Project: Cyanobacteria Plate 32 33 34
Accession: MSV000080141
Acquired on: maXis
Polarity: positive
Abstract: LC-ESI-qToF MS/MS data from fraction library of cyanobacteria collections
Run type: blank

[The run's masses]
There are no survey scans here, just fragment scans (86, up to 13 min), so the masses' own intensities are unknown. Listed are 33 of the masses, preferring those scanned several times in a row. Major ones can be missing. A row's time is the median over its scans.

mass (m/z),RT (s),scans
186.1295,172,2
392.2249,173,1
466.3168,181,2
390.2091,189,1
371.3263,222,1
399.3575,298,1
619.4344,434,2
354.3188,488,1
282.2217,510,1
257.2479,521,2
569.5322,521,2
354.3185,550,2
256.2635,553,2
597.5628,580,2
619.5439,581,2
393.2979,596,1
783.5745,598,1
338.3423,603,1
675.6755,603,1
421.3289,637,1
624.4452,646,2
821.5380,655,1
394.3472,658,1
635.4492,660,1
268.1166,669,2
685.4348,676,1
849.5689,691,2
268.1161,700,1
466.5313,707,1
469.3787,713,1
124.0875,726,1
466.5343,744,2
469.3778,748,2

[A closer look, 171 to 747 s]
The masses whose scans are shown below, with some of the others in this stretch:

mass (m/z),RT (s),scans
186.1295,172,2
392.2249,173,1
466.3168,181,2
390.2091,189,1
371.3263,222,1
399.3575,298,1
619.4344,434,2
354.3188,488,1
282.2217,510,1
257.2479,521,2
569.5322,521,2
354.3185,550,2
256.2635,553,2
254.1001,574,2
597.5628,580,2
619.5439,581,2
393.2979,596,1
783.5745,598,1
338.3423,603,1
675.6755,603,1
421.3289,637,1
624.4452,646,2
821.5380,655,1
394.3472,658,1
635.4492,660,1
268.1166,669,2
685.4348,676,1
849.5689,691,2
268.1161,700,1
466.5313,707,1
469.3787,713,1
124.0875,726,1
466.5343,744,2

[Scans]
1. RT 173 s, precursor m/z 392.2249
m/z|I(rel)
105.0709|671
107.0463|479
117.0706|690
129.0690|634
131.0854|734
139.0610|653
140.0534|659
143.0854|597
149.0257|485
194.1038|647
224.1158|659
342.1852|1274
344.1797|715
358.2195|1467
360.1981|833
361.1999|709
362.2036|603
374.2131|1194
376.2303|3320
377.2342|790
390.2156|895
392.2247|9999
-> Ion formula probably C22H34NO3S+. This ion alone may not settle the call.

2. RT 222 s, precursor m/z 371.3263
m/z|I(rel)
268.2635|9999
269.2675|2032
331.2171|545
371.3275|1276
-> Ion formula probably C21H43N2O3+.
Peaks:
268.2635 C17H34NO+
371.3275 C21H43N2O3+ (precursor)

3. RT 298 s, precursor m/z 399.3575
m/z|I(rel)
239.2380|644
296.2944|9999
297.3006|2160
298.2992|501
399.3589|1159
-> Likely pendecamaine, CCCCCCCCCCCCCCCC(=O)NCCC[N+](C)(C)CC(=O)[O-] or a close isomer (C23H46N2O3, [M+H]+). Likely class: Carboxylic acids and derivatives.
Peaks:
239.2380 C16H31O+
296.2944 C19H38NO+
399.3589 C23H47N2O3+ (precursor)

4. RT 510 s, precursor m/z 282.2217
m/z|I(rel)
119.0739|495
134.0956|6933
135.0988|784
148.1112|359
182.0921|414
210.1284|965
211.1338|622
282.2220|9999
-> Tentatively N-phenyl-4-(2,4,4-trimethylpentan-2-yl)aniline, CC(C)(C)CC(C)(C)c1ccc(Nc2ccccc2)cc1 (C20H27N, [M+H]+).
Peaks:
134.0956 C9H12N+
148.1112 C10H14N+
210.1284 C15H16N+
282.2220 C20H28N+ (precursor)
Possible structures for C20H27N [M+H]+ (probability):
0.57 N-phenyl-4-(2,4,4-trimethylpentan-2-yl)aniline, CC(C)(C)CC(C)(C)c1ccc(Nc2ccccc2)cc1
0.10 DBDPA, CC(C)(C)c1ccc(Nc2ccc(C(C)(C)C)cc2)cc1
0.06 4-(2-methylheptan-2-yl)-N-phenylaniline, CCCCCC(C)(C)c1ccc(Nc2ccccc2)cc1
0.27 none of these

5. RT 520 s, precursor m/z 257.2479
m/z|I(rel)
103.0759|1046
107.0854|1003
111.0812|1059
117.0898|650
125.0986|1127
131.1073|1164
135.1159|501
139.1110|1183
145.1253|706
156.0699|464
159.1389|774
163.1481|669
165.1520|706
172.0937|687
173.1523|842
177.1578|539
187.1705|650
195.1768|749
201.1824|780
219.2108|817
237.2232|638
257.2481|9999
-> Ion C16H33O2+, likely [M+H]+ of C16H32O2; structure open.

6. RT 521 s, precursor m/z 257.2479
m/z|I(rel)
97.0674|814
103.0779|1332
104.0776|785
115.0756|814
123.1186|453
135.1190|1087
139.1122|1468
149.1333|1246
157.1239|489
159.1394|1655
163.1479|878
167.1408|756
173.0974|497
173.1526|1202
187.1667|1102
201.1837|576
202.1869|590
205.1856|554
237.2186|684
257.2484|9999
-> Ion C16H33O2+, likely [M+H]+ of C16H32O2; structure open.

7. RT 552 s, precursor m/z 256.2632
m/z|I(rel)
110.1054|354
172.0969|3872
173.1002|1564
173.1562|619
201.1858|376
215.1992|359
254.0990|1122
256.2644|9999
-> Ion formula probably C16H34NO+. This scan alone may not settle the call.

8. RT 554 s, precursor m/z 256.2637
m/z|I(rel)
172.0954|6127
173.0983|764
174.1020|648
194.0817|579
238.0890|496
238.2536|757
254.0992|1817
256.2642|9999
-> Ion formula probably C16H34NO+.

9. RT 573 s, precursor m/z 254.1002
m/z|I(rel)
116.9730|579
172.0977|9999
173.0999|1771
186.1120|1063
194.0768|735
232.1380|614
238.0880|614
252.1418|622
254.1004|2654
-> Ion C10H17NNaO5+, likely [M+Na]+ of C10H17NO5; structure open. This scan alone may not settle the call.
Peaks:
172.0977 C8H14NO3+
186.1120 C9H16NO3+
254.1004 C10H17NNaO5+ (precursor)
Possible structures for C10H17NO5 [M+Na]+ (probability):
0.28 2-[acetyl(2-acetyloxyethyl)amino]ethyl acetate, CC(=O)OCCN(CCOC(C)=O)C(C)=O
0.05 CC(=O)OC1CN2CCC(O)C2C(O)C1O
0.04 (2-acetamido-3-acetyloxy-2-methylpropyl) acetate, CC(=O)NC(C)(COC(C)=O)COC(C)=O
0.03 CC(=O)OC1CCN2CC(O)C(O)C(O)C12
0.60 none of these

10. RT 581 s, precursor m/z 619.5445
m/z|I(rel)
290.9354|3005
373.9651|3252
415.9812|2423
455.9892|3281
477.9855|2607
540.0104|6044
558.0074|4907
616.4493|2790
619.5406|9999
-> Reads as inorganic or metal-containing ion. This scan alone may not settle the call.

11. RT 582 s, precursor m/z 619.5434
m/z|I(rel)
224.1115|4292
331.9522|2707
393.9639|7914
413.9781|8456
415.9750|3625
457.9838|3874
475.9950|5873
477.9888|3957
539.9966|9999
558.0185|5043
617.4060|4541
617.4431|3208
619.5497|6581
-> Reads as inorganic or metal-containing ion.

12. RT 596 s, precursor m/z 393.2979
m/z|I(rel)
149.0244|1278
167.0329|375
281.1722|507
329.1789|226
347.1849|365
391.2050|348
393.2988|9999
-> Ion formula probably C22H42NaO4+.

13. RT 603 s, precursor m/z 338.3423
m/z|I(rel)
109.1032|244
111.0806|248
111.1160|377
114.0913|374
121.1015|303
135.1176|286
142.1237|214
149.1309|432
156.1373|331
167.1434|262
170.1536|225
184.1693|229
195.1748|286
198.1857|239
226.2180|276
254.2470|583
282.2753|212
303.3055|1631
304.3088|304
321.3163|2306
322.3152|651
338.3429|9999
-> Ion C22H44NO+, likely [M+H]+ of C22H43NO; structure open.
Peaks:
111.0806 C7H11O+
111.1160 C8H15+
114.0913 C6H12NO+
121.1015 C9H13+
135.1176 C10H15+
156.1373 C9H18NO+
167.1434 C11H19O+
170.1536 C10H20NO+
184.1693 C11H22NO+
195.1748 C13H23O+
198.1857 C12H24NO+
226.2180 C14H28NO+
254.2470 C16H32NO+
303.3055 C22H39+
321.3163 C22H41O+
338.3429 C22H44NO+ (precursor)

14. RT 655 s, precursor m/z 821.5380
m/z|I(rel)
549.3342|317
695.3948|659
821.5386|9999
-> Ion formula probably C46H77O12+. This ion alone may not settle the call.

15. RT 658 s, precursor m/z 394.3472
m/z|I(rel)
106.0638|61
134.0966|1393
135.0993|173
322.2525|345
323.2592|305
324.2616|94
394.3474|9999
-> [M+H]+ of C28H43N, probably DODPA, CC(C)(C)CC(C)(C)c1ccc(Nc2ccc(C(C)(C)CC(C)(C)C)cc2)cc1.
Peaks:
134.0966 C9H12N+
322.2525 C23H32N+
323.2592 C23H33N+•
394.3474 C28H44N+ (precursor)
Possible structures for C28H43N [M+H]+ (probability):
0.71 DODPA, CC(C)(C)CC(C)(C)c1ccc(Nc2ccc(C(C)(C)CC(C)(C)C)cc2)cc1
0.12 CCCCCC(C)(C)c1ccc(Nc2ccc(C(C)(C)CCCCC)cc2)cc1
0.04 CCC(C)(C)C(C)(C)c1ccc(Nc2ccc(C(C)(C)C(C)(C)CC)cc2)cc1
0.13 none of these

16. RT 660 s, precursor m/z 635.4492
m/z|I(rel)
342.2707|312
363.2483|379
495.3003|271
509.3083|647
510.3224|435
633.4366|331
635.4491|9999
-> Ion C35H64NaO8+, likely [M+Na]+ of C35H64O8; structure open.

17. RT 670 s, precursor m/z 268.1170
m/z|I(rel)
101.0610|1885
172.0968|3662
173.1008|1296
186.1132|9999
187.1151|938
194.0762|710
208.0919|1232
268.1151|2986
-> Ranked ion formulas (unconfirmed): C13H18NO5+ 0.18.

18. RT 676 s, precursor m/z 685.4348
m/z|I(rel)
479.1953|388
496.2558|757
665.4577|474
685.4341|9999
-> Ion formula probably C42H63NaO4P+. This ion alone may not settle the call.

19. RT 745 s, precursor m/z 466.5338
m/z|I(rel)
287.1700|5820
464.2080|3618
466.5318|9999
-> Ion formula probably C32H68N+. This scan alone may not settle the call.

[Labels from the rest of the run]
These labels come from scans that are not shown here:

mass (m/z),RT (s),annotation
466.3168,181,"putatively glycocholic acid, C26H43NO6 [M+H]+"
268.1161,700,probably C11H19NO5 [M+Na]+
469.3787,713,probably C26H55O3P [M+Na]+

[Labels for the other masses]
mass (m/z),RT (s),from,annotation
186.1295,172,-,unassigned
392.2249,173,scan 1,tentatively C22H34NO3S+
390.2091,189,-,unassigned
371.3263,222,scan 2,tentatively C21H43N2O3+
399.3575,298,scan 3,"likely pendecamaine or an isomer, C23H46N2O3 [M+H]+, usually a lab contaminant"
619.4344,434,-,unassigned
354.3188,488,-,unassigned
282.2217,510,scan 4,"tentatively N-phenyl-4-(2,4,4-trimethylpentan-2-yl)aniline, C20H27N [M+H]+, usually a lab contaminant"
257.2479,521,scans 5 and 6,probably C16H32O2 [M+H]+
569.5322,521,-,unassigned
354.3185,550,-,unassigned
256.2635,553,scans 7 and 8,tentatively C16H34NO+
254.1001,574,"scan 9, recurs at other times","probably C10H17NO5 [M+Na]+ (perhaps background, or a peak's tail)"
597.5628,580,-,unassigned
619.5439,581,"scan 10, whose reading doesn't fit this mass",unassigned
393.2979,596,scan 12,tentatively C22H42NaO4+
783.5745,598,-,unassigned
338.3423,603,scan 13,probably C22H43NO [M+H]+
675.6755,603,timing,probably [2M+H]+ of the molecule that gives 338.3423 (C22H43NO)
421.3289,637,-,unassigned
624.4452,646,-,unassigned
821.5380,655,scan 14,tentatively C46H77O12+
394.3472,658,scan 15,"likely DODPA, C28H43N [M+H]+, usually a lab contaminant"
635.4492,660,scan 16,probably C35H64O8 [M+Na]+
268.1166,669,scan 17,unassigned
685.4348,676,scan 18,tentatively C42H63NaO4P+
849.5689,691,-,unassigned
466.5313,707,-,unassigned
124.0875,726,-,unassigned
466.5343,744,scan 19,tentatively C32H68N+

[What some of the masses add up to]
- At 603 s, 2 masses probably come from one molecule, C22H43NO: 338.3423 [M+H]+ and 675.6755 [2M+H]+.